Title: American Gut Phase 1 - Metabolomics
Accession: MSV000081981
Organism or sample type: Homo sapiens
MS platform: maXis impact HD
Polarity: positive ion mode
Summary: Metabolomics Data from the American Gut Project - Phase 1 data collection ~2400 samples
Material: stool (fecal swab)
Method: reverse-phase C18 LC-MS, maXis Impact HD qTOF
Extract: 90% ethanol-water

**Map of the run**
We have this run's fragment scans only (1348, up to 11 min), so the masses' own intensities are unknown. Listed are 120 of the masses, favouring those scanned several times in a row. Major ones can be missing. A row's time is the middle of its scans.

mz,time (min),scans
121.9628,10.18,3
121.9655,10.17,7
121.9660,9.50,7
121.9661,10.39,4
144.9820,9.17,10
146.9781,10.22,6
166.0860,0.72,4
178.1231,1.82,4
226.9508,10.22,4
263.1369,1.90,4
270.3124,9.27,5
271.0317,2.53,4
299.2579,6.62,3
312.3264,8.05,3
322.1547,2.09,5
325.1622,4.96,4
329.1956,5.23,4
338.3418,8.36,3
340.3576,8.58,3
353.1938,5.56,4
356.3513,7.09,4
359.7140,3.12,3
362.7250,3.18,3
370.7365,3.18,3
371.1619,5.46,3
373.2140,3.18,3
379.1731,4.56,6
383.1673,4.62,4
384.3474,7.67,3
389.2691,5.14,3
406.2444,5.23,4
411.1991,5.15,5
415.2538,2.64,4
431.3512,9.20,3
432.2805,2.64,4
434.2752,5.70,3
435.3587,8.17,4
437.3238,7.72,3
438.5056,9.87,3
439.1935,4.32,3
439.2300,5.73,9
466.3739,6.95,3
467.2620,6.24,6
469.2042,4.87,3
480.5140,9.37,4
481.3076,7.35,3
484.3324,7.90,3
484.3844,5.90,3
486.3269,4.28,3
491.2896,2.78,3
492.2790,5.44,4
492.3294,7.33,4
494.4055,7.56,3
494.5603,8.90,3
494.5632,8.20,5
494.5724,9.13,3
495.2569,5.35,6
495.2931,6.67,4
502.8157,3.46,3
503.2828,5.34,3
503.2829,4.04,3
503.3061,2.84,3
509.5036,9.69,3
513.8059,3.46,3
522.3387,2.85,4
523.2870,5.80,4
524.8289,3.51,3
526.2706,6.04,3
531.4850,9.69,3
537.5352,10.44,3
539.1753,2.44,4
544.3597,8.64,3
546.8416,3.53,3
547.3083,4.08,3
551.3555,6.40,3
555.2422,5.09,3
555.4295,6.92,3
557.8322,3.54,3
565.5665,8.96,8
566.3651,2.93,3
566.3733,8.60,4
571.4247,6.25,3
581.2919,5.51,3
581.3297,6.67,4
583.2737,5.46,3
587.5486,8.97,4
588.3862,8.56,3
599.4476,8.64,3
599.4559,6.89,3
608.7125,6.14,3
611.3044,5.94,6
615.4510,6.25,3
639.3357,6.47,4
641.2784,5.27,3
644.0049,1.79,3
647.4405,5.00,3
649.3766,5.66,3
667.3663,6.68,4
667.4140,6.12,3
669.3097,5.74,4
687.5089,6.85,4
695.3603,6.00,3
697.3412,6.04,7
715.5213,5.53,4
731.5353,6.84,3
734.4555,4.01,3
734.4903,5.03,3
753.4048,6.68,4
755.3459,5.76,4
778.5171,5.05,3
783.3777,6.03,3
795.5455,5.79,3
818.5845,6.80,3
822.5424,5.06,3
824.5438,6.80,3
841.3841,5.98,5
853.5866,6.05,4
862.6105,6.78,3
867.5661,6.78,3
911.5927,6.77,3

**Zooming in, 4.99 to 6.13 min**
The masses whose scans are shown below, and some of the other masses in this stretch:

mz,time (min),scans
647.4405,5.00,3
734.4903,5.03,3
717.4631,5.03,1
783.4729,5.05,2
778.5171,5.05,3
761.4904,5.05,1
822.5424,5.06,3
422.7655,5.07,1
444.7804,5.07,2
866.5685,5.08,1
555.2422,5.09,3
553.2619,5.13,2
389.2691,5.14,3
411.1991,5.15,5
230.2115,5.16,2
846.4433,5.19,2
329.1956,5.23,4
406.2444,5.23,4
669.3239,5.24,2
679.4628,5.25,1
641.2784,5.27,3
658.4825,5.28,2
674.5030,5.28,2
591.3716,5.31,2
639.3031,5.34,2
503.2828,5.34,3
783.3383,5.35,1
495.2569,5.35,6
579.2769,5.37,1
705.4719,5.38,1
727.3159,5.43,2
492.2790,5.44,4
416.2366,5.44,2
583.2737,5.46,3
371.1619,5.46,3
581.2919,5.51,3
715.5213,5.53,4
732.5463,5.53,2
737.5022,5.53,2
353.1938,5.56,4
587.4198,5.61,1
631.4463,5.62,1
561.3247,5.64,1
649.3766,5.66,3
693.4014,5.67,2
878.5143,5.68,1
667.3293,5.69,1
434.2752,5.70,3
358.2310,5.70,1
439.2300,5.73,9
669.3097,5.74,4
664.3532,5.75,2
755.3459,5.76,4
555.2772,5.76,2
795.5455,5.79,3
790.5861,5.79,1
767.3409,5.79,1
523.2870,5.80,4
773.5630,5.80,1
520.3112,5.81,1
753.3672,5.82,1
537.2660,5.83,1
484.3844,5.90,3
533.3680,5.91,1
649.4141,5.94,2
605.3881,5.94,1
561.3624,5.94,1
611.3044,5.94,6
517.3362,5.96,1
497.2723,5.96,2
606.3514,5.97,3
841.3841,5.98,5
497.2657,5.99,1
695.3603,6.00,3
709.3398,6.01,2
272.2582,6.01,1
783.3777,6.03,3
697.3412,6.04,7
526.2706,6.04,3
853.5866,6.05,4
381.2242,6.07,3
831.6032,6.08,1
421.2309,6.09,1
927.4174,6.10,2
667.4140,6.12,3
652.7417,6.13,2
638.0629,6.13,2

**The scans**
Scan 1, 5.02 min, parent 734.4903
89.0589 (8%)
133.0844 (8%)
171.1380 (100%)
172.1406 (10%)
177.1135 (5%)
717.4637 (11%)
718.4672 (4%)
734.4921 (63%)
[M+NH4]+ of C34H68O15, probably CCCCCCCC(=O)OCCOCCOCCOCCOCCOCCOCCOCCOCCOCCOCCOCCOCCO. (p = 0.74). Class: Fatty Acyls.
Assigned peaks: m/z 89.0589 C4H9O2+ from *CCOCCO; m/z 171.1380 C10H19O2+ from *CCOC(=O)CCCCCCC; m/z 717.4637 C34H69O15+; m/z 734.4921 C34H72NO15+ precursor
Possible structures for C34H68O15 [M+NH4]+ (probability): CCCCCCCC(=O)OCCOCCOCCOCCOCCOCCOCCOCCOCCOCCOCCOCCOCCO, p=0.74; CCCCC(CC)C(=O)OCCOCCOCCOCCOCCOCCOCCOCCOCCOCCOCCOCCOCCO, p=0.04; not listed, p=0.22

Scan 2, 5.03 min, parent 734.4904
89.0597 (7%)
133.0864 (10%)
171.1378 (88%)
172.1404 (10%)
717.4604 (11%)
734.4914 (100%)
[M+NH4]+ of C34H68O15, probably CCCCCCCC(=O)OCCOCCOCCOCCOCCOCCOCCOCCOCCOCCOCCOCCOCCO. (p = 0.74). Class: Fatty Acyls.
Assigned peaks: m/z 89.0597 C4H9O2+ from *CCOCCO; m/z 133.0864 C6H13O3+ from *CCOCCOCCO; m/z 171.1378 C10H19O2+ from *CCOC(=O)CCCCCCC; m/z 717.4604 C34H69O15+; m/z 734.4914 C34H72NO15+ precursor
Possible structures for C34H68O15 [M+NH4]+ (probability): CCCCCCCC(=O)OCCOCCOCCOCCOCCOCCOCCOCCOCCOCCOCCOCCOCCO, p=0.74; CCCCC(CC)C(=O)OCCOCCOCCOCCOCCOCCOCCOCCOCCOCCOCCOCCOCCO, p=0.04; not listed, p=0.22

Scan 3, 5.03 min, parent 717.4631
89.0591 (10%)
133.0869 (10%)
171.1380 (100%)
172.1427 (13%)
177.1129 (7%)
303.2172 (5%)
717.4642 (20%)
Comes out with scan 1, and the two masses fit one molecule, C34H68O15, as [M+NH4]+ there and [M+H]+ here. [M+H]+ of C34H68O15, probably CCCCCCCC(=O)OCCOCCOCCOCCOCCOCCOCCOCCOCCOCCOCCOCCOCCO. (p = 0.75). Class: Fatty Acyls.
Assigned peaks: m/z 89.0591 C4H9O2+ from *CCOCCO; m/z 171.1380 C10H19O2+ from *CCOC(=O)CCCCCCC; m/z 303.2172 C16H31O5+ from *CCOCCOCCOCCOC(=O)CCCCCCC; m/z 717.4642 C34H69O15+ precursor
Possible structures for C34H68O15 [M+H]+ (probability): CCCCCCCC(=O)OCCOCCOCCOCCOCCOCCOCCOCCOCCOCCOCCOCCOCCO, p=0.75; not listed, p=0.25

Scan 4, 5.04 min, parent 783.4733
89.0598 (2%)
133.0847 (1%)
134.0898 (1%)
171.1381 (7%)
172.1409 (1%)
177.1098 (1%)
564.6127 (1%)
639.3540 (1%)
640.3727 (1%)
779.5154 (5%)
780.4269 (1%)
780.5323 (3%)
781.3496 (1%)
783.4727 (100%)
Tentative composition C36H72NaO16+.

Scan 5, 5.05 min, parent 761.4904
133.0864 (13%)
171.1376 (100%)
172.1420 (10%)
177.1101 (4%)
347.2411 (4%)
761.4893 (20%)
[M+H]+ of C36H72O16; best candidate, uncertain: CCCCCCCC(=O)OCCOCCOCCOCCOCCOCCOCCOCCOCCOCCOCCOCCOCCOCCO. (p = 0.67). Class: Fatty Acyls.
Assigned peaks: m/z 133.0864 C6H13O3+; m/z 171.1376 C10H19O2+; m/z 347.2411 C18H35O6+; m/z 761.4893 C36H73O16+ precursor
Possible structures for C36H72O16 [M+H]+ (probability): CCCCCCCC(=O)OCCOCCOCCOCCOCCOCCOCCOCCOCCOCCOCCOCCOCCOCCO, p=0.67; CCCCC(CC)C(=O)OCCOCCOCCOCCOCCOCCOCCOCCOCCOCCOCCOCCOCCOCCO, p=0.06; not listed, p=0.27

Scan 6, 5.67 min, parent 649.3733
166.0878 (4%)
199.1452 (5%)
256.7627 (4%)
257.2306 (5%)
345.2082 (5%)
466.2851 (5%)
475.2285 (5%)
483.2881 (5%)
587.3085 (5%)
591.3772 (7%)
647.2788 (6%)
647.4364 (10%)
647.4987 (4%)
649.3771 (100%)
Tentative composition C30H58NaO13+. This scan alone may not settle the call.

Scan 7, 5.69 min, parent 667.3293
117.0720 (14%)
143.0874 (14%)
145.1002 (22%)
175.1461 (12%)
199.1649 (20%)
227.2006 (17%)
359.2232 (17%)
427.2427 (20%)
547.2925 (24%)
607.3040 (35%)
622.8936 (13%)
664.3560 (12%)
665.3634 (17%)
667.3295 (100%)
Tentative composition C32H52NaO13+.

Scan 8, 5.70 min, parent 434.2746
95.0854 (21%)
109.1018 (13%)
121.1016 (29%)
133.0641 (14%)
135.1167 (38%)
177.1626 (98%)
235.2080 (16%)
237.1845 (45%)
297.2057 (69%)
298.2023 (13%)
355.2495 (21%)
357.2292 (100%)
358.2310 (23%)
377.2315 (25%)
Ion C21H40NO8+, likely [M+NH4]+ of C21H36O8; structure open. (p = 0.96). Class: Carboxylic acids and derivatives.
Assigned peaks: m/z 95.0854 C7H11+; m/z 109.1018 C8H13+; m/z 121.1016 C9H13+; m/z 133.0641 C9H9O+; m/z 135.1167 C10H15+; m/z 177.1626 C13H21+; m/z 237.1845 C15H25O2+; m/z 297.2057 C17H29O4+; m/z 298.2023 C16H28NO4+
Possible structures for C21H36O8 [M+NH4]+ (probability): [7-acetyloxy-4,4-bis(3-acetyloxypropyl)heptyl] acetate, CC(=O)OCCCC(CCCOC(C)=O)(CCCOC(C)=O)CCCOC(C)=O, p=0.07; [(2S,3S,4R)-2,3,4-triacetyloxytridecyl] acetate, CCCCCCCCCC(OC(C)=O)C(OC(C)=O)C(COC(C)=O)OC(C)=O, p=0.05; not listed, p=0.88

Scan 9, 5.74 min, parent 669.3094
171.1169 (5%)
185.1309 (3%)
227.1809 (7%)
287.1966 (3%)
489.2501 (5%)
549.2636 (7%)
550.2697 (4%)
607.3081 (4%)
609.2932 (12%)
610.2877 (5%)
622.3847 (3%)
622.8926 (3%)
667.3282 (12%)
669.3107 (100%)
Tentative composition C31H50NaO14+. This scan alone may not settle the call.

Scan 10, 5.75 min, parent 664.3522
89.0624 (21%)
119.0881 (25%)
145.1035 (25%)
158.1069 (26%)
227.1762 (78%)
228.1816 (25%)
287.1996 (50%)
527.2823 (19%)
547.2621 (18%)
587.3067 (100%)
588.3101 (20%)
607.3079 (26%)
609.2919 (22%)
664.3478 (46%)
Tentative composition C31H54NO14+. Another ion of the same compound would help confirm this.

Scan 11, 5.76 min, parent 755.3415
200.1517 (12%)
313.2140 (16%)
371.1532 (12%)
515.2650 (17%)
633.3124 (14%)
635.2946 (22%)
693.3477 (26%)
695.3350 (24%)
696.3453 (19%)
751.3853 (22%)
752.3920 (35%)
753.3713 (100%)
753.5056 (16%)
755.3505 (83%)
Formula: undetermined. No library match.

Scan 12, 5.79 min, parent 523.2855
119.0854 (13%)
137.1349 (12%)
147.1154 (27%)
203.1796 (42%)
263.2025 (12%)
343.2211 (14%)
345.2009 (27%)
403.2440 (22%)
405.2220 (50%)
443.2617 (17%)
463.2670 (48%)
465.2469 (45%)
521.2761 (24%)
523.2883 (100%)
Ion C26H44NaO9+, likely [M+Na]+ of C26H44O9; structure open. (p = 0.81).
Assigned peaks: m/z 119.0854 C9H11+; m/z 203.1796 C15H23+; m/z 345.2009 C19H30NaO4+; m/z 403.2440 C22H36NaO5+; m/z 405.2220 C21H34NaO6+; m/z 523.2883 C26H44NaO9+ precursor

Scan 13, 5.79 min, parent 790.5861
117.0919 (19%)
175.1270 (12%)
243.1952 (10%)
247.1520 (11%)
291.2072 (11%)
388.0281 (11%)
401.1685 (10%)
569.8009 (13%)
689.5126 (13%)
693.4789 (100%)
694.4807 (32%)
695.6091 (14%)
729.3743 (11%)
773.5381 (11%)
Tentative composition C39H84NO14+. Another ion of the same compound would help confirm this. Some main peaks are unassigned, so the spectrum may be mixed.

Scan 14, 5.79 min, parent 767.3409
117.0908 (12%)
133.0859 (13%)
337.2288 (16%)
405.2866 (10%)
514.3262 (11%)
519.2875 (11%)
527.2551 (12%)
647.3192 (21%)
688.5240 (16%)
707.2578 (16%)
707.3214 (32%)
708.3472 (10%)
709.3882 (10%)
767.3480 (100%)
Tentative composition C36H56NaO16+. This scan alone may not settle the call.

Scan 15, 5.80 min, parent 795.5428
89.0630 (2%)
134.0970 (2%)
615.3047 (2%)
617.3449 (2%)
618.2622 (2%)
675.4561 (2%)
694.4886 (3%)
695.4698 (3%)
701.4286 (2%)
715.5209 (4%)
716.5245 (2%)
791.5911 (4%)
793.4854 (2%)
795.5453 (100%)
Tentative composition C39H80NaO14+. Another ion of the same compound would help confirm this.

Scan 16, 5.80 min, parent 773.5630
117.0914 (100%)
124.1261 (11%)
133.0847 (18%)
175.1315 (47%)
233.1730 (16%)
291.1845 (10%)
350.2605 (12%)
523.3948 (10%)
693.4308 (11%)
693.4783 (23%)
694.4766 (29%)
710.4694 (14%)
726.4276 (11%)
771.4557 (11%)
[M+H]+ of C39H80O14; best candidate, uncertain: CC(O)COC(C)COC(C)COC(C)COC(C)COC(C)COC(C)COC(C)COC(C)COC(C)COC(C)COC(C)COC(C)CO. This scan alone may not settle the call. (p = 0.66).
Assigned peaks: m/z 117.0914 C6H13O2+; m/z 133.0847 C6H13O3+; m/z 175.1315 C9H19O3+; m/z 233.1730 C12H25O4+; m/z 350.2605 C25H34O+•; m/z 693.4783 C36H69O12+
Possible structures for C39H80O14 [M+H]+ (probability): CC(O)COC(C)COC(C)COC(C)COC(C)COC(C)COC(C)COC(C)COC(C)COC(C)COC(C)COC(C)COC(C)CO, p=0.66; not listed, p=0.34

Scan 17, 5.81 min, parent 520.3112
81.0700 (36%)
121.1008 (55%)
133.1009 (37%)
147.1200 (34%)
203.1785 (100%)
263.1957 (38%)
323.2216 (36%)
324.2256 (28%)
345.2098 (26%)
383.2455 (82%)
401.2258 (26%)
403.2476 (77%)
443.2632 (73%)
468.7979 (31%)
The ion is C25H46NO10+. This scan alone may not settle the call. (p = 0.94).
Assigned peaks: m/z 81.0700 C6H9+; m/z 121.1008 C9H13+; m/z 133.1009 C10H13+; m/z 203.1785 C15H23+; m/z 323.2216 C19H31O4+; m/z 383.2455 C24H33NO3+•; m/z 403.2476 C24H35O5+; m/z 443.2632 C23H39O8+

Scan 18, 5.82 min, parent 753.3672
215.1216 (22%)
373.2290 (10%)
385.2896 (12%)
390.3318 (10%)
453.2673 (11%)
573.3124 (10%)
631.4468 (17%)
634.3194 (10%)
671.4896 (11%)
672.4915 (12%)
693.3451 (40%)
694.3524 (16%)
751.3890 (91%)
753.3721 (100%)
Mass differences fit C2H4O2 to 693.3451. Formula: undetermined. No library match.

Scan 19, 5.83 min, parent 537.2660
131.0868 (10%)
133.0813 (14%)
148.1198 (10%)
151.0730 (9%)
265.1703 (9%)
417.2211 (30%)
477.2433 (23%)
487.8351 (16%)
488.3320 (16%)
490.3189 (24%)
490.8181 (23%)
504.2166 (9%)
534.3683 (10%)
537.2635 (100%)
Mass differences fit C2H4O2 to 477.2433. Formula: undetermined. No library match.

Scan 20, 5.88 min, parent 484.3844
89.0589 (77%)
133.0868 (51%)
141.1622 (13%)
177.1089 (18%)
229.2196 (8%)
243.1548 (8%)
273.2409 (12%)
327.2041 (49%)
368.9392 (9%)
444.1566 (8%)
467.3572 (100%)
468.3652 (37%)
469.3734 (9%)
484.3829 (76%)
Tentative composition C24H54NO8+. This scan alone may not settle the call.

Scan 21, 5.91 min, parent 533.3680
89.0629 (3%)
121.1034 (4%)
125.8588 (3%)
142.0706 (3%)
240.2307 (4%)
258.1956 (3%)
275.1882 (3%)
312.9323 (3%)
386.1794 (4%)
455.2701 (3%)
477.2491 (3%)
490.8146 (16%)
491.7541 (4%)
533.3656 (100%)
Tentative composition C32H53O4S+. This scan alone may not settle the call.

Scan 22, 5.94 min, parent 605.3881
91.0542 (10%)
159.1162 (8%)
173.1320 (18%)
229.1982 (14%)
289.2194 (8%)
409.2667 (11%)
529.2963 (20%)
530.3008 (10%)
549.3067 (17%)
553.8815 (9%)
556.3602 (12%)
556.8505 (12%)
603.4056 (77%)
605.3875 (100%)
The ion is C29H58NaO11+. Another ion of the same compound would help confirm this.

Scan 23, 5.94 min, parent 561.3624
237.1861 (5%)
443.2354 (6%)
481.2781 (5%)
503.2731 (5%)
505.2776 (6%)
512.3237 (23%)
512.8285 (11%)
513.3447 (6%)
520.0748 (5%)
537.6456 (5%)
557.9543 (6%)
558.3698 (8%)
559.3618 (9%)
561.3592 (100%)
Tentative composition C27H54NaO10+. Another ion of the same compound would help confirm this.

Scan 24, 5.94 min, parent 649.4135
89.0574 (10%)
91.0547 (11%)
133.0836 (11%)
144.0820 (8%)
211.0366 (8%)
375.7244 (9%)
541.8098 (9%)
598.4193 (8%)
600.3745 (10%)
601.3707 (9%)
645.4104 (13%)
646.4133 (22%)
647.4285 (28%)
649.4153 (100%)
The ion is C31H62NaO12+. Another ion of the same compound would help confirm this.

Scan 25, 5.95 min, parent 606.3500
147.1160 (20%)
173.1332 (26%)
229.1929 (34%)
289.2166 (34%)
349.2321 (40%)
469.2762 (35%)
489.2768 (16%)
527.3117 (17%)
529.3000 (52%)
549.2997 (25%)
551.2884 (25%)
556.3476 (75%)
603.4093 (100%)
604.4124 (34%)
Tentative composition C29H52NO12+. This scan alone may not settle the call.

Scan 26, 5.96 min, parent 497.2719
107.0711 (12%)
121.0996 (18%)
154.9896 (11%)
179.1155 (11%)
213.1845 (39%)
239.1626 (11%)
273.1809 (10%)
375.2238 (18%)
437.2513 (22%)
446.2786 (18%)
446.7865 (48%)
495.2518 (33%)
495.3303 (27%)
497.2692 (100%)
Mass differences fit C2H4O2 to 437.2513. Formula: undetermined. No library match.

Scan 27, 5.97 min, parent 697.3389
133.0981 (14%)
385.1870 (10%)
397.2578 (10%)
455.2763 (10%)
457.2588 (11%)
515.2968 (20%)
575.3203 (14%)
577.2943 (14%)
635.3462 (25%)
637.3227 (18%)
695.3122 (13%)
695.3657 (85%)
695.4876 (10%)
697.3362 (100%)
Tentative composition C33H54NaO14+. This scan alone may not settle the call.

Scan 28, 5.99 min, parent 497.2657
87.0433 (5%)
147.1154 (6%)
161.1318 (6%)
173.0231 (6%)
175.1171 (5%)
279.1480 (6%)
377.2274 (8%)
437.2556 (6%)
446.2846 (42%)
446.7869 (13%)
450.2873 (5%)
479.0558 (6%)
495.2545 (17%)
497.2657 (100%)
Fragments with one fitting formula: 161.1318 C12H17+, 87.0433 C4H7O2+. Formula: undetermined. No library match.

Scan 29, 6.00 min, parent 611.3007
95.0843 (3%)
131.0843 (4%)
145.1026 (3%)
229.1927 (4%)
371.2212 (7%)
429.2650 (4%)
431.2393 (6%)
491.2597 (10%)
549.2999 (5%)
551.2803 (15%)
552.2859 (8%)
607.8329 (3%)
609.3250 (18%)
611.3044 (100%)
Tentative composition C29H48NaO12+. This scan alone may not settle the call. (p = 0.80).
Assigned peaks: m/z 95.0843 C7H11+; m/z 131.0843 C10H11+; m/z 429.2650 C26H37O5+; m/z 431.2393 C23H36NaO6+; m/z 491.2597 C25H40NaO8+; m/z 549.2999 C28H46NaO9+; m/z 551.2803 C27H44NaO10+; m/z 611.3044 C29H48NaO12+ precursor

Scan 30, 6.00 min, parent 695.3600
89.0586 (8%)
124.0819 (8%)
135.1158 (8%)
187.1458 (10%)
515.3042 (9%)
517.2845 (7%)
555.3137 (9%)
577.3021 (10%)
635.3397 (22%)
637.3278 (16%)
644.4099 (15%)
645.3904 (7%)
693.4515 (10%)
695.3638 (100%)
Tentative composition C36H55O13+. This scan alone may not settle the call.

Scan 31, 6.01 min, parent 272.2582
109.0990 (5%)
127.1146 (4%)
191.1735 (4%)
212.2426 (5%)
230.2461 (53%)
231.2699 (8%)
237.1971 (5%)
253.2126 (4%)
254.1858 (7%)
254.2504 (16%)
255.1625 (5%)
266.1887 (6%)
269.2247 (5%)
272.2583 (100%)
Tentative composition C16H34NO2+. (p = 0.85).
Assigned peaks: m/z 230.2461 C14H32NO+; m/z 272.2583 C16H34NO2+ precursor
Possible structures for C16H33NO2 [M+H]+ (probability): N-dodecyl-N-(2-hydroxyethyl)acetamide, CCCCCCCCCCCCN(CCO)C(C)=O, p=0.14; not listed, p=0.86

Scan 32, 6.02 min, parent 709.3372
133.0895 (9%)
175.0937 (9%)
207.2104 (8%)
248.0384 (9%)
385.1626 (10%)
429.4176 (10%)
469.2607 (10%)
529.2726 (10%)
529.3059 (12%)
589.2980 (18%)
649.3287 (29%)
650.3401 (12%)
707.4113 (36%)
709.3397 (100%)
Tentative composition C34H54NaO14+. This scan alone may not settle the call.

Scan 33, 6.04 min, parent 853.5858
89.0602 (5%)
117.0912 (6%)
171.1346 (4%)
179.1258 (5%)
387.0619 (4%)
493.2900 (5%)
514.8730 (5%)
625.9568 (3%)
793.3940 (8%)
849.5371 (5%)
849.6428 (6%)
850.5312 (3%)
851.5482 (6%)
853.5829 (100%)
Tentative composition C42H86NaO15+. Another ion of the same compound would help confirm this.

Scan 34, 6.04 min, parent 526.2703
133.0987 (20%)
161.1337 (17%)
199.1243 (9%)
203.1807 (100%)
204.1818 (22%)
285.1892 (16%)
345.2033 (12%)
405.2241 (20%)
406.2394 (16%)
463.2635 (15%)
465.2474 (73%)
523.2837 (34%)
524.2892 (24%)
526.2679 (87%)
Formula: undetermined. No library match.

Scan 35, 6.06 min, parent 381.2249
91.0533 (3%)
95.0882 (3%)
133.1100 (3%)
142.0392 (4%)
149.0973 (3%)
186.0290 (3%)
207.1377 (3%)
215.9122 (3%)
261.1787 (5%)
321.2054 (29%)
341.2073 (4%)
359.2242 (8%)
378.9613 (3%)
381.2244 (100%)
Tentative composition C19H34NaO6+. This scan alone may not settle the call. (p = 0.81).
Assigned peaks: m/z 91.0533 C7H7+; m/z 207.1377 C13H19O2+; m/z 321.2054 C19H29O4+; m/z 381.2244 C19H34NaO6+ precursor

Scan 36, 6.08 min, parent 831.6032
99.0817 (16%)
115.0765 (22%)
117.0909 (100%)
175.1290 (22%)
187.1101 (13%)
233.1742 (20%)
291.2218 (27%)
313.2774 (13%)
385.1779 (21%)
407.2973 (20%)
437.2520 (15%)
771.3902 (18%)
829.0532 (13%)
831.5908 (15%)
Tentative composition C42H87O15+. This scan alone may not settle the call.

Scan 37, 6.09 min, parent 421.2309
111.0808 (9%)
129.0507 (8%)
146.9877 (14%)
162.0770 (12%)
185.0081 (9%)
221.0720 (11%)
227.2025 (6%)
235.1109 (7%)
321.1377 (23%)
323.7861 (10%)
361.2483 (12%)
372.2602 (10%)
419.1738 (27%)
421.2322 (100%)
Tentative composition C18H39NaO7P+.

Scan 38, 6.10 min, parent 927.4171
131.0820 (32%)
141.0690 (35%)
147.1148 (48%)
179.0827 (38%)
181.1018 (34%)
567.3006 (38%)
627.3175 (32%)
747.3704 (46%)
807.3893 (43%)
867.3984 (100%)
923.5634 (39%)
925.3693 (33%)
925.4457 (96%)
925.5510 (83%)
Tentative composition C43H68NaO20+. This scan alone may not settle the call.

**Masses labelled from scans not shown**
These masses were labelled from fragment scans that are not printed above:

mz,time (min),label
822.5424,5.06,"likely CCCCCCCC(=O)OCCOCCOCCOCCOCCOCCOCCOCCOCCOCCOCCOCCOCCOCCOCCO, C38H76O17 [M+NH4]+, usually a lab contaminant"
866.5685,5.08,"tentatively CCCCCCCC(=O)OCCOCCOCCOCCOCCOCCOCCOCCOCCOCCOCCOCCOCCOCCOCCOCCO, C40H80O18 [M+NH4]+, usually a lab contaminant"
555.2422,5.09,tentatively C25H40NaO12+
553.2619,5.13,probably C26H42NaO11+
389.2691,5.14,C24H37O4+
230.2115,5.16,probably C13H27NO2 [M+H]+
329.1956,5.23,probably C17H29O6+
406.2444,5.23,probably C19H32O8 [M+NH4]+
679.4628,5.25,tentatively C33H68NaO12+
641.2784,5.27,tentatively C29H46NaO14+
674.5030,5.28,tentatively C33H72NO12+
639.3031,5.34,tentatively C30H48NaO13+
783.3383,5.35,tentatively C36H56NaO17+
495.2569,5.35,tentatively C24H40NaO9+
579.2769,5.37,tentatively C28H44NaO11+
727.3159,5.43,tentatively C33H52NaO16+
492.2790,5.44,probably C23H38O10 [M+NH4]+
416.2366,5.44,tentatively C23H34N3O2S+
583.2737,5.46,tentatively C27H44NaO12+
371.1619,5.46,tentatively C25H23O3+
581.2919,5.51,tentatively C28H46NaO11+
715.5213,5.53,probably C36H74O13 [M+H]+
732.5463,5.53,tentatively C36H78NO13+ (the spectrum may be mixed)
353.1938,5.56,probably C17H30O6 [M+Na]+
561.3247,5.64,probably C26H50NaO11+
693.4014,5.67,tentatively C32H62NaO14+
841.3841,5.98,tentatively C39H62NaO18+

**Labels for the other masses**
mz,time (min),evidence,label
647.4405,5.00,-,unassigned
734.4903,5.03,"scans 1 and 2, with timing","probably [M+NH4]+ of the molecule that gives 717.4631 (C34H68O15), usually a lab contaminant"
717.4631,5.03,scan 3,"likely CCCCCCCC(=O)OCCOCCOCCOCCOCCOCCOCCOCCOCCOCCOCCOCCOCCO, C34H68O15 [M+H]+, usually a lab contaminant"
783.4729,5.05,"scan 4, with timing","probably [M+Na]+ of the molecule that gives 761.4904 (C36H72O16), usually a lab contaminant"
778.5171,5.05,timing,"probably [M+NH4]+ of the molecule that gives 761.4904 (C36H72O16), usually a lab contaminant"
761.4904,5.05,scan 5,"tentatively CCCCCCCC(=O)OCCOCCOCCOCCOCCOCCOCCOCCOCCOCCOCCOCCOCCOCCO, C36H72O16 [M+H]+, usually a lab contaminant"
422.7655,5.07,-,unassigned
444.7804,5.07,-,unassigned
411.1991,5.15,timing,probably [M+Na]+ of the molecule that gives 406.2444 (C19H32O8)
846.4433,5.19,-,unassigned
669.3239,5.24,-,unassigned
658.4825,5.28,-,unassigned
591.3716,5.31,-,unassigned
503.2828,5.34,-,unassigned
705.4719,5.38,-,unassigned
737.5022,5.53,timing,probably [M+Na]+ of the molecule that gives 715.5213 (C36H74O13)
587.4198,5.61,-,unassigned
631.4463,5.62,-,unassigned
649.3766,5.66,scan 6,tentatively C30H58NaO13+
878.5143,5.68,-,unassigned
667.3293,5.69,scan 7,tentatively C32H52NaO13+
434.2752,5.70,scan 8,probably C21H36O8 [M+NH4]+
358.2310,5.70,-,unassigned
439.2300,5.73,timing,probably [M+Na]+ of the molecule that gives 434.2752 (C21H36O8)
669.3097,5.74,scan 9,tentatively C31H50NaO14+
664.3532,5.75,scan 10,tentatively C31H54NO14+
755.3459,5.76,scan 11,unassigned
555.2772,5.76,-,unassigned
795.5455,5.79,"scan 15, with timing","probably [M+Na]+ of the molecule that gives 773.5630 (C39H80O14), usually a lab contaminant"
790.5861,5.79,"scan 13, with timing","probably [M+NH4]+ of the molecule that gives 773.5630 (C39H80O14), usually a lab contaminant"
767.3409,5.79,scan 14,tentatively C36H56NaO16+
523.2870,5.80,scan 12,probably C26H44O9 [M+Na]+
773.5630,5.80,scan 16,"tentatively CC(O)COC(C)COC(C)COC(C)COC(C)COC(C)COC(C)COC(C)COC(C)COC(C)COC(C)COC(C)COC(C)CO, C39H80O14 [M+H]+, usually a lab contaminant"
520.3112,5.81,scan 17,probably C25H46NO10+
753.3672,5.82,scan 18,unassigned
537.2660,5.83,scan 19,unassigned
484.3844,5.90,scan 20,tentatively C24H54NO8+
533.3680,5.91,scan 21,tentatively C32H53O4S+
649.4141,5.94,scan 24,"probably C31H62NaO12+, in a PEG-type series, so probably a contaminant"
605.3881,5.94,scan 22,"probably C29H58NaO11+, in a PEG-type series, so probably a contaminant"
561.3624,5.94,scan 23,"tentatively C27H54NaO10+, in a PEG-type series, so probably a contaminant"
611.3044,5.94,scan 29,tentatively C29H48NaO12+
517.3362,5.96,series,"probably a PEG-type polymer or detergent, in a series with steps of C2H4O"
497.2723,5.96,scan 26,unassigned
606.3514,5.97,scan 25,tentatively C29H52NO12+
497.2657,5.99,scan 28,unassigned
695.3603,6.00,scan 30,tentatively C36H55O13+
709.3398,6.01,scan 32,tentatively C34H54NaO14+
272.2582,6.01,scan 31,tentatively C16H34NO2+
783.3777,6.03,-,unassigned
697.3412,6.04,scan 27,tentatively C33H54NaO14+
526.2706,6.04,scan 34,unassigned
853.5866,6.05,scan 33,tentatively C42H86NaO15+
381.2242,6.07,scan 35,tentatively C19H34NaO6+
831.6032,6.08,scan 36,tentatively C42H87O15+
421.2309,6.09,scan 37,tentatively C18H39NaO7P+
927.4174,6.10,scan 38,tentatively C43H68NaO20+
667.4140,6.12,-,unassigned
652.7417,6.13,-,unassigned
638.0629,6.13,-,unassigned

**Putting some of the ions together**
- At 5.03 min, 2 masses probably come from one molecule, likely CCCCCCCC(=O)OCCOCCOCCOCCOCCOCCOCCOCCOCCOCCOCCOCCOCCO (C34H68O15), usually a lab contaminant: 717.4631 [M+H]+ and 734.4903 [M+NH4]+.
- At 5.05 min, 3 masses probably come from one molecule, tentatively CCCCCCCC(=O)OCCOCCOCCOCCOCCOCCOCCOCCOCCOCCOCCOCCOCCOCCO (C36H72O16), usually a lab contaminant: 761.4904 [M+H]+, 783.4729 [M+Na]+ and 778.5171 [M+NH4]+.
- At 5.23 min, 2 masses probably come from one molecule, C19H32O8: 406.2444 [M+NH4]+ and 411.1991 [M+Na]+.
- At 5.53 min, 2 masses probably come from one molecule, C36H74O13: 715.5213 [M+H]+ and 737.5022 [M+Na]+.
- At 5.70 min, 2 masses probably come from one molecule, C21H36O8: 434.2752 [M+NH4]+ and 439.2300 [M+Na]+.
- At 5.80 min, 3 masses probably come from one molecule, tentatively CC(O)COC(C)COC(C)COC(C)COC(C)COC(C)COC(C)COC(C)COC(C)COC(C)COC(C)COC(C)COC(C)CO (C39H80O14), usually a lab contaminant: 773.5630 [M+H]+, 795.5455 [M+Na]+ and 790.5861 [M+NH4]+.